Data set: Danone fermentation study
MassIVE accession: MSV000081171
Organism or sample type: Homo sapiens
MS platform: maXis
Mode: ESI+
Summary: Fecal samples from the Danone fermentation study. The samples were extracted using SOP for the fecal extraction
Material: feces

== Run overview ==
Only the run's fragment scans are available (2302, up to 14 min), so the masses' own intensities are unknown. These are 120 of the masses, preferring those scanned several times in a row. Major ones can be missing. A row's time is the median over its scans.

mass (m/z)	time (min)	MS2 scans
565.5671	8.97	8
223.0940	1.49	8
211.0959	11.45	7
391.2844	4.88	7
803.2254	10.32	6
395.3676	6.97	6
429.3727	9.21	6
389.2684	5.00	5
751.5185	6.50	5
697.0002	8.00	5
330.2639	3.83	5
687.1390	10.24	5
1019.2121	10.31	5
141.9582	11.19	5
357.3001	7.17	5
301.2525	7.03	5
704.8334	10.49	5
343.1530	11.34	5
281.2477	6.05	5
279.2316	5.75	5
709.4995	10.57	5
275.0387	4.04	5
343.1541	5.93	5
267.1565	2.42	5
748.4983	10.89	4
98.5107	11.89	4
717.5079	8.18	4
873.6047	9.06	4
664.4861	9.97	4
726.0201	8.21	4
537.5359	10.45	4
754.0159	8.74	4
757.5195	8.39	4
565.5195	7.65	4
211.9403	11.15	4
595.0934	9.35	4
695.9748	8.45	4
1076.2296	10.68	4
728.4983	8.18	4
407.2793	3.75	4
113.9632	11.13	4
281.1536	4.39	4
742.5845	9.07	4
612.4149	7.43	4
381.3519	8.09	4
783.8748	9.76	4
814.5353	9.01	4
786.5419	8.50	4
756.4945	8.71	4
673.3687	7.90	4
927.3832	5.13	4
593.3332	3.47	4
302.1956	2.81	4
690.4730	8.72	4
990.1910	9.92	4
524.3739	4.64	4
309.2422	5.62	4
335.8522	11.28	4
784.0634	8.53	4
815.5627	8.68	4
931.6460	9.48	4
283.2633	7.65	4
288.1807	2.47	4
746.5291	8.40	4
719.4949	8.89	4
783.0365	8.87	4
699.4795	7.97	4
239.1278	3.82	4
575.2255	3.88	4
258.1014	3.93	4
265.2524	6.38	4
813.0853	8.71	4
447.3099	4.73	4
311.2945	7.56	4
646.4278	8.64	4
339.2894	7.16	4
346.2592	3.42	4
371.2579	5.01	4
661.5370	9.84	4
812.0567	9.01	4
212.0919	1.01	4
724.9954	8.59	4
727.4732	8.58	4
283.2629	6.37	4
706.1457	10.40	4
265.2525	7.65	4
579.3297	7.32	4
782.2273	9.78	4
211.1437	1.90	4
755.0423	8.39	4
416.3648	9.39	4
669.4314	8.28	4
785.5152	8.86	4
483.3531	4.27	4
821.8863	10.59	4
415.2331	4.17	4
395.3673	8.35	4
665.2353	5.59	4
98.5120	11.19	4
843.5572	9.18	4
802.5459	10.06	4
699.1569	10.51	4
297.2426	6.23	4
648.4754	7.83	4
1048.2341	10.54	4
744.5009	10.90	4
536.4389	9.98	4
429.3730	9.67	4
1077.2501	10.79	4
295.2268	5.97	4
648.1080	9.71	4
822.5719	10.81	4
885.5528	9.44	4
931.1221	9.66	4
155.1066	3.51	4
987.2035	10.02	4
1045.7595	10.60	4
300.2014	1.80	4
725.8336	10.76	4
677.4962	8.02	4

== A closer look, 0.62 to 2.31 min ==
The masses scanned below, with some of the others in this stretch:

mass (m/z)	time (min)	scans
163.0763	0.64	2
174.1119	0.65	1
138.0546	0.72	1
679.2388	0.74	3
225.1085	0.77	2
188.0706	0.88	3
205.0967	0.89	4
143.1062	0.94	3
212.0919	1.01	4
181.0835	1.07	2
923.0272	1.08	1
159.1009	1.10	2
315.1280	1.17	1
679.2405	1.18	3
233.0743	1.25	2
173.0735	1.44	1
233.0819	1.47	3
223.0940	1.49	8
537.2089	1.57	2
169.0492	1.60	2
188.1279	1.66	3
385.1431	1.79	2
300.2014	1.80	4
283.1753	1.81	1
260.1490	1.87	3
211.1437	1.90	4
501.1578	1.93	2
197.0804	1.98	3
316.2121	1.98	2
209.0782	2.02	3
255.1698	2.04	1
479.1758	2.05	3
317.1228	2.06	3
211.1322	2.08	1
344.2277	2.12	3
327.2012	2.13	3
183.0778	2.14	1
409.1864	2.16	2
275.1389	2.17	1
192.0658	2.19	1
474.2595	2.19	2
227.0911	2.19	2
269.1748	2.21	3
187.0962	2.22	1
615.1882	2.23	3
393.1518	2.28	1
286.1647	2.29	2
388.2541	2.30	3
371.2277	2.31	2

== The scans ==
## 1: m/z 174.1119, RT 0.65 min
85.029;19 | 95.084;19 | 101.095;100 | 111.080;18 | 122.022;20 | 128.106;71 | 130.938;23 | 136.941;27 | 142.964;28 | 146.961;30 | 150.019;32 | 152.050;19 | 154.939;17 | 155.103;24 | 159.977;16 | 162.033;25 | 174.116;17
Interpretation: Ion C8H16NO3+, likely [M+H]+ of C8H15NO3; structure open.

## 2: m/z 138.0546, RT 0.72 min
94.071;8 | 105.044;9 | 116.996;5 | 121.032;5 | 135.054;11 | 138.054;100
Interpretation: Ion formula probably C7H8NO2+.

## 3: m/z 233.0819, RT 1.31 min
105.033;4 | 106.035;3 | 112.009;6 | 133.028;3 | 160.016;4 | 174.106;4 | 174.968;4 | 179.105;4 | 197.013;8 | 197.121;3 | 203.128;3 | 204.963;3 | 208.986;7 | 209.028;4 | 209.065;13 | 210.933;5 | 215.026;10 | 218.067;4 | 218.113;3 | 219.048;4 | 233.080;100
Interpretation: Ion formula probably C13H13O4+. A better scan would help confirm this.

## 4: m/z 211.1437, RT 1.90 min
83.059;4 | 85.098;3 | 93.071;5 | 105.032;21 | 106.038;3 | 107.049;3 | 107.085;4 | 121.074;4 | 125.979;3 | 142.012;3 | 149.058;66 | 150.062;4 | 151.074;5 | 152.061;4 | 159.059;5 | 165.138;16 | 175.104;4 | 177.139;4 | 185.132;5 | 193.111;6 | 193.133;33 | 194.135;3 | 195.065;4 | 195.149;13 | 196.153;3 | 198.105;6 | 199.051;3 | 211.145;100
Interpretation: Mass differences fit H2O to 193.133, CH2O2 to 165.138. Fragments with one fitting formula: 165.138 C10H17N2+, 107.085 C8H11+, 107.049 C7H7O+, 93.071 C7H9+. No confident formula. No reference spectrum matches.

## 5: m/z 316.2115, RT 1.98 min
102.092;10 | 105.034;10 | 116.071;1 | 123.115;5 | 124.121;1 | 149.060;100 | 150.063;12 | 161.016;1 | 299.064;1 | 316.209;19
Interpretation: Ion formula probably C16H30NO5+. A better scan would help confirm this.
Peak assignments: 316.209 C16H30NO5+ precursor; 149.060 C9H9O2+; 102.092 C5H12NO+

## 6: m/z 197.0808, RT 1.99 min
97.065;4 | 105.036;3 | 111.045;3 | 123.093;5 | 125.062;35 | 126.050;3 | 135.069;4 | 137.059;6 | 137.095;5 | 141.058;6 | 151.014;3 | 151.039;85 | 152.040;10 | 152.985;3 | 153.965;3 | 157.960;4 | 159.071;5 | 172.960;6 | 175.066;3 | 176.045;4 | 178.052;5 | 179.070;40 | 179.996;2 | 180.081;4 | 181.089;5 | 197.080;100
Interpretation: Ion C10H13O4+, likely [M+H]+ of C10H12O4; structure open. A better scan would help confirm this.
Peak assignments: 197.080 C10H13O4+ precursor; 179.070 C10H11O3+ (loss of H2O); 151.039 C8H7O3+ (loss of C2H6O); 137.059 C8H9O2+ (loss of C2H4O2); 97.065 C6H9O+
Ranked candidates for C10H12O4 [M+H]+: beta-Hydroxypropiovanillone, COc1cc(C(=O)CCO)ccc1O (31%); Ethyl vanillate, CCOC(=O)c1ccc(O)c(OC)c1 (7%); 2,4'-dihydroxy-3'-methoxypropiophenone, COc1cc(C(=O)C(C)O)ccc1O (3%); none of these (59%)

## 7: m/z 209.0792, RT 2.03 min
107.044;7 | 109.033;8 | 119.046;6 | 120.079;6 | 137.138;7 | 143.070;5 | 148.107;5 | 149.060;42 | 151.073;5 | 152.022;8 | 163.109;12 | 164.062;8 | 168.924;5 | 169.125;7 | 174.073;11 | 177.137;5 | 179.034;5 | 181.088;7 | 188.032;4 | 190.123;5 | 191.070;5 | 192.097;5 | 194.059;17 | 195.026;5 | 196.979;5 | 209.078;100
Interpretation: Fragments with one fitting formula: 148.107 C5H14N3O2+, 143.070 C7H11O3+. No confident formula. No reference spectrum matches.

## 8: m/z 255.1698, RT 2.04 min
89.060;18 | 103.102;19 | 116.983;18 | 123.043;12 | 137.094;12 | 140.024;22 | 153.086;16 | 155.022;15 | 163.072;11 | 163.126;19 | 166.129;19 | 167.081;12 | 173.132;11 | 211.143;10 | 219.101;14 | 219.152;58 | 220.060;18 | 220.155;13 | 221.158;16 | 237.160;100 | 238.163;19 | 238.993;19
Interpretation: Fragments with one fitting formula: 173.132 C13H17+, 167.081 C8H11N2O2+, 89.060 C4H9O2+. Possible markers: 89.060 (polyethylene glycol unit). No confident formula. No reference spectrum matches.

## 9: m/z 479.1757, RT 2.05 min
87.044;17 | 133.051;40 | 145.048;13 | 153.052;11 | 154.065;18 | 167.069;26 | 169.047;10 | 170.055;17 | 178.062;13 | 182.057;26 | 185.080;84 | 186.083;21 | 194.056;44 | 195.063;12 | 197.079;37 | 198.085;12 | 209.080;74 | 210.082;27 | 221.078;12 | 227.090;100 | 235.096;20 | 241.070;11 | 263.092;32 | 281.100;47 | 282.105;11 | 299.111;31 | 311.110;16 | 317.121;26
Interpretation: [M+H]+ of C20H30O13; probably Kelampayoside A, COc1cc(OC2OC(COC3OCC(O)(CO)C3O)C(O)C(O)C2O)cc(OC)c1OC or a near isomer. Likely class: Organooxygen compounds.
Peak assignments: 317.121 C14H21O8+; 311.110 C15H19O7+; 299.111 C14H19O7+; 281.100 C14H17O6+; 263.092 C14H15O5+; 241.070 C11H13O6+; 235.096 C13H15O4+; 227.090 C11H15O5+; 209.080 C11H13O4+; 197.079 C10H13O4+; 194.056 C10H10O4+•; 185.080 C9H13O4+; 182.057 C9H10O4+•; 178.062 C10H10O3+•; 167.069 C9H11O3+; 87.044 C4H7O2+
Ranked candidates for C20H30O13 [M+H]+: Kelampayoside A, COc1cc(OC2OC(COC3OCC(O)(CO)C3O)C(O)C(O)C2O)cc(OC)c1OC (24%); COc1cc(OC2OC(COC3OCC(O)C(O)C3O)C(O)C(O)C2O)cc(OC)c1OC (3%); none of these (73%)

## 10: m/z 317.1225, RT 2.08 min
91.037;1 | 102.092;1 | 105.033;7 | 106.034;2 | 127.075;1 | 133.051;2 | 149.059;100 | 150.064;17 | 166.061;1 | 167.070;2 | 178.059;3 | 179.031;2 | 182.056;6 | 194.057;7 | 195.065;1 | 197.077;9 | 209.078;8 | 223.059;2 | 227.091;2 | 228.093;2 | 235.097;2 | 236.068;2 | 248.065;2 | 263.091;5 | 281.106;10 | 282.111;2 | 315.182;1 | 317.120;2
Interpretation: Ion C14H21O8+, likely [M+H]+ of C14H20O8; structure open. A better scan would help confirm this.
Peak assignments: 317.120 C14H21O8+ precursor; 263.091 C14H15O5+ (loss of 3 H2O); 149.059 C9H9O2+; 105.033 C7H5O+

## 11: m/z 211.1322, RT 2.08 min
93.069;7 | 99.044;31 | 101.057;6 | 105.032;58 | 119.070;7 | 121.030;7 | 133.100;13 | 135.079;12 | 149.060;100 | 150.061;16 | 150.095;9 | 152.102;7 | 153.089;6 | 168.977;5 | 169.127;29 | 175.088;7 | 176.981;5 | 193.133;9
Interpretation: Ion C12H19O3+, likely [M+H]+ of C12H18O3; structure open. A better scan would help confirm this.
Peak assignments: 149.060 C9H9O2+; 133.100 C10H13+ (loss of C2H6O3); 119.070 C5H11O3+ (loss of C7H8); 99.044 C5H7O2+; 93.069 C7H9+
Ranked candidates for C12H18O3 [M+H]+: CC(=O)C=CC1C2(C)CC(O)CC1(C)O2 (10%); none of these (90%)

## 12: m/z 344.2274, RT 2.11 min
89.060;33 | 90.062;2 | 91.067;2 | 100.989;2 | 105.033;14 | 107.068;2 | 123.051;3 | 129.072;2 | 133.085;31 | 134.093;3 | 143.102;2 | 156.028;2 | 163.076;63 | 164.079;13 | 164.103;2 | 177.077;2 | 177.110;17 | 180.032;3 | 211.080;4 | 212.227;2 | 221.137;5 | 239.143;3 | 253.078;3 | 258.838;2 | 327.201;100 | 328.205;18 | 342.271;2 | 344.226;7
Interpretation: [M+NH4]+ of C14H30O8; best candidate, uncertain: heptaethylene glycol, OCCOCCOCCOCCOCCOCCOCCO. A better scan would help confirm this.
Peak assignments: 344.226 C14H34NO8+ precursor; 327.201 C14H31O8+ (loss of NH3); 133.085 C6H13O3+; 105.033 C7H5O+; 89.060 C4H9O2+
Ranked candidates for C14H30O8 [M+NH4]+: heptaethylene glycol, OCCOCCOCCOCCOCCOCCOCCO (52%); none of these (48%)

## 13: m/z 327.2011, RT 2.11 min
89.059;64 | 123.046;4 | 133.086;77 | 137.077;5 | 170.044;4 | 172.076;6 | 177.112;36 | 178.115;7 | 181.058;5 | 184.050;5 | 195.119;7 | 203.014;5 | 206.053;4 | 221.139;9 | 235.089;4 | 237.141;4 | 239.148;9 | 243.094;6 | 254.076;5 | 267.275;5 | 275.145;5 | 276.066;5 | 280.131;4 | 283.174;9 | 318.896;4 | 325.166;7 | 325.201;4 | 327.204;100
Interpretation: Elutes with scan 12, and together they fit one molecule, C14H30O8, as [M+NH4]+ there and [M+H]+ here. From this scan alone: Ranked ion formulas (unconfirmed): C14H31O8+ 0.65. If right, neutral C14H30O8, [M+H]+. Under C14H31O8+: assigned ions: 283.174 C12H27O7+, 239.148 C10H23O6+, 221.139 C10H21O5+, 177.112 C8H17O4+, 133.086 C6H13O3+, 89.059 C4H9O2+. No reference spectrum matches.

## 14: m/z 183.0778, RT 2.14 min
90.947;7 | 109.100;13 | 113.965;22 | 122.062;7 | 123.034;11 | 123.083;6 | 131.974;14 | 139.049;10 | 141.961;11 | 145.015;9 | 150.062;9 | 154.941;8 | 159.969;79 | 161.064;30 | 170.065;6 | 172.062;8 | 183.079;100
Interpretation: Ion formula probably C6H16O4P+. This spectrum alone may not be enough to confirm it. Much of the strong signal is not assigned to this ion.

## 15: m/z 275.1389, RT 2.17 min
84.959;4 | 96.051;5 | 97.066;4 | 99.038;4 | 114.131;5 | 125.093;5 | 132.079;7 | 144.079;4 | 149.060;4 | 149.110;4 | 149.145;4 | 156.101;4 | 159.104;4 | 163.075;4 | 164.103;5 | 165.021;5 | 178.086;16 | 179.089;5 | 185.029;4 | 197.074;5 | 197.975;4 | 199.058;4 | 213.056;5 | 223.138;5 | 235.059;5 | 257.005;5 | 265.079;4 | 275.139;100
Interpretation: Ion formula probably C15H19N2O3+.

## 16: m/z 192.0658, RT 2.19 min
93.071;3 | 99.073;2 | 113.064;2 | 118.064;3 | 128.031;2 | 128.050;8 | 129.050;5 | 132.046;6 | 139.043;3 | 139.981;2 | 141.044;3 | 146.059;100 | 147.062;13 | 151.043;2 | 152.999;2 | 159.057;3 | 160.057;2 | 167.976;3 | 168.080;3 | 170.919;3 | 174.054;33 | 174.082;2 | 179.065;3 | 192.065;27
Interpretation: [M+H]+ of C10H9NO3; best candidate, uncertain: (2-oxo-2,3-dihydro-1H-indol-3-yl)acetic acid, O=C(O)CC1C(O)=Nc2ccccc21. A better scan would help confirm this.
Peak assignments: 192.065 C10H10NO3+ precursor; 174.054 C10H8NO2+ (loss of H2O); 146.059 C9H8NO+ (loss of CH2O2); 128.050 C9H6N+ (loss of CH2O2 + H2O)
Ranked candidates for C10H9NO3 [M+H]+: (2-oxo-2,3-dihydro-1H-indol-3-yl)acetic acid, O=C(O)CC1C(O)=Nc2ccccc21 (57%); 5-hydroxyindole-3-acetic acid, O=C(O)Cc1c[nH]c2ccc(O)cc12 (4%); none of these (39%)

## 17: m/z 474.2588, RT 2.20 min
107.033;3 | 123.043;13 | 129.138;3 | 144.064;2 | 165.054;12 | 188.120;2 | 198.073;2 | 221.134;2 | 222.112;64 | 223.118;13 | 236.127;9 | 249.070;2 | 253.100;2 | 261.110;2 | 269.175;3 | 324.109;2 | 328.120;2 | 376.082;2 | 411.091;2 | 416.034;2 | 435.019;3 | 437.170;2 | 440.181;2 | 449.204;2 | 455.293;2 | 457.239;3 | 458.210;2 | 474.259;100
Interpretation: [M+H]+ of C25H35N3O6; a weak lead is Di-dihydrocaffeoyl spermidine, O=C(CCc1ccc(O)c(O)c1)NCCCCNCCCNC(=O)CCc1ccc(O)c(O)c1 or something close to it.
Peak assignments: 474.259 C25H36N3O6+ precursor; 236.127 C13H18NO3+; 222.112 C12H16NO3+; 165.054 C9H9O3+; 129.138 C7H17N2+; 123.043 C5H5N3O+•; 107.033 C3H7O4+
Ranked candidates for C25H35N3O6 [M+H]+: Di-dihydrocaffeoyl spermidine, O=C(CCc1ccc(O)c(O)c1)NCCCCNCCCNC(=O)CCc1ccc(O)c(O)c1 (20%); NCCCCN(CCCNC(=O)CCc1ccc(O)c(O)c1)C(=O)CCc1ccc(O)c(O)c1 (10%); NCCCN(CCCCNC(=O)CCc1ccc(O)c(O)c1)C(=O)CCc1ccc(O)c(O)c1 (5%); none of these (65%)

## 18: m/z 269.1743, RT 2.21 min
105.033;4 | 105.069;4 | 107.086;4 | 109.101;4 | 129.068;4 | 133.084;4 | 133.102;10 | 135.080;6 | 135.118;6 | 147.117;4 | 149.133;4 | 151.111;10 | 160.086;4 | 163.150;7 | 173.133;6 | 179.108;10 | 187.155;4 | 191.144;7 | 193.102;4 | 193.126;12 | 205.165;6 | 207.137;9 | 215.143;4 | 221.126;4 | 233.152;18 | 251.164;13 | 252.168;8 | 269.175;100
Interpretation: Ion formula C15H25O4+; adduct and structure open.

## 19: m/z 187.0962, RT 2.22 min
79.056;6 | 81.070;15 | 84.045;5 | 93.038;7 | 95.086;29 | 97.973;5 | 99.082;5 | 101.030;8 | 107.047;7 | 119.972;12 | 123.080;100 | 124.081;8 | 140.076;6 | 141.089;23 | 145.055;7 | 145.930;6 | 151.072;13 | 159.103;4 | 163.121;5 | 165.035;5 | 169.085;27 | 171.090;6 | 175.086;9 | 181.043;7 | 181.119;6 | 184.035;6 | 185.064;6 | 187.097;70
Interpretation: Ion C9H15O4+, likely [M+H]+ of C9H14O4; structure open. A better scan would help confirm this.
Peak assignments: 187.097 C9H15O4+ precursor; 169.085 C9H13O3+ (loss of H2O); 123.080 C8H11O+ (loss of CH2O2 + H2O); 95.086 C7H11+ (loss of C2H4O4); 81.070 C6H9+

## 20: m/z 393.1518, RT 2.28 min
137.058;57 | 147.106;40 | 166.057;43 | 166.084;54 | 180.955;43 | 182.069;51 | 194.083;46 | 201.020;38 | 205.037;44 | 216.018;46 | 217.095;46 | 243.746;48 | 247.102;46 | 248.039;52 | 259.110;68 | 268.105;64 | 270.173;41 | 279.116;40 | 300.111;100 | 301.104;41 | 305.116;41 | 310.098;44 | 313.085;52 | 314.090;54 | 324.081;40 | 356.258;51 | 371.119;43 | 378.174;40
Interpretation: Ion formula C16H21N6O6+; adduct and structure open. A better scan would help confirm this.

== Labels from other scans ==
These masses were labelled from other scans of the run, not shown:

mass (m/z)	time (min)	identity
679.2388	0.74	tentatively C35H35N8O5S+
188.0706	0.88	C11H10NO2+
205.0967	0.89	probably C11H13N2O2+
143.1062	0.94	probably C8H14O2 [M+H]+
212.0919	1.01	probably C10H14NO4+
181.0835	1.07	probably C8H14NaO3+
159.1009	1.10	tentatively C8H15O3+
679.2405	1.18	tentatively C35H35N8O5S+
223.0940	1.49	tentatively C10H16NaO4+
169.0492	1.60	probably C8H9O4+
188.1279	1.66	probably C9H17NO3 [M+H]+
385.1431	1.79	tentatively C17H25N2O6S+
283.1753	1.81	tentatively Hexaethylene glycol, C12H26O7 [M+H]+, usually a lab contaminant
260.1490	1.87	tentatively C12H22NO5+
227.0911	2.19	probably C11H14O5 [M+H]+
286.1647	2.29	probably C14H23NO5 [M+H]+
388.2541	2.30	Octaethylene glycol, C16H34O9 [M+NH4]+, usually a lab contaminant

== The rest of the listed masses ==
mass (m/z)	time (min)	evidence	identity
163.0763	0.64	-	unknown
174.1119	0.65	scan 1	probably C8H15NO3 [M+H]+
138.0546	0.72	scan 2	tentatively C7H8NO2+
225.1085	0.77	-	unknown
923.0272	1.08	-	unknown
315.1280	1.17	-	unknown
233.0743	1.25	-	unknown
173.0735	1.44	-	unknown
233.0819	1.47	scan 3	tentatively C13H13O4+
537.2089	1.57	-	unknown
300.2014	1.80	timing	probably [M+NH4]+ of the molecule that gives 283.1753 (tentatively Hexaethylene glycol), usually a lab contaminant
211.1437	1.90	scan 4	unknown
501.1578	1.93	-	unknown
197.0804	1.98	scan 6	probably C10H12O4 [M+H]+
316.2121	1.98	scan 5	tentatively C16H30NO5+
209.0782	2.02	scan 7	unknown
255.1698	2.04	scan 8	unknown
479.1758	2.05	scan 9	likely Kelampayoside A or an isomer, C20H30O13 [M+H]+
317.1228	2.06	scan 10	probably C14H20O8 [M+H]+
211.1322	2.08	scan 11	probably C12H18O3 [M+H]+
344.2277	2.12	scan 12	tentatively heptaethylene glycol, C14H30O8 [M+NH4]+, usually a lab contaminant
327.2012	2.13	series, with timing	probably [M+H]+ of the molecule that gives 344.2277 (tentatively heptaethylene glycol), usually a lab contaminant
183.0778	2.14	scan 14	tentatively C6H16O4P+ (the spectrum may be mixed)
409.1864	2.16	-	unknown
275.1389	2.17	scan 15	tentatively C15H19N2O3+
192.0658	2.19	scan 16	tentatively (2-oxo-2,3-dihydro-1H-indol-3-yl)acetic acid, C10H9NO3 [M+H]+
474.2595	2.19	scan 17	tentatively Di-dihydrocaffeoyl spermidine or an isomer, C25H35N3O6 [M+H]+
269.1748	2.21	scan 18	probably C15H25O4+
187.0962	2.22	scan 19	probably C9H14O4 [M+H]+
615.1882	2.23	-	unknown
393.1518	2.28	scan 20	probably C16H21N6O6+
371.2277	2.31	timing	probably [M+H]+ of the molecule that gives 388.2541 (Octaethylene glycol), usually a lab contaminant

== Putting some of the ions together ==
- At 1.81 min, 2 masses probably come from one molecule, tentatively Hexaethylene glycol (C12H26O7), usually a lab contaminant: 283.1753 [M+H]+ and 300.2014 [M+NH4]+.
- At 2.12 min, 2 masses probably come from one molecule, tentatively heptaethylene glycol (C14H30O8), usually a lab contaminant: 344.2277 [M+NH4]+ and 327.2012 [M+H]+.
- At 2.30 min, 2 masses probably come from one molecule, Octaethylene glycol (C16H34O9), usually a lab contaminant: 388.2541 [M+NH4]+ and 371.2277 [M+H]+.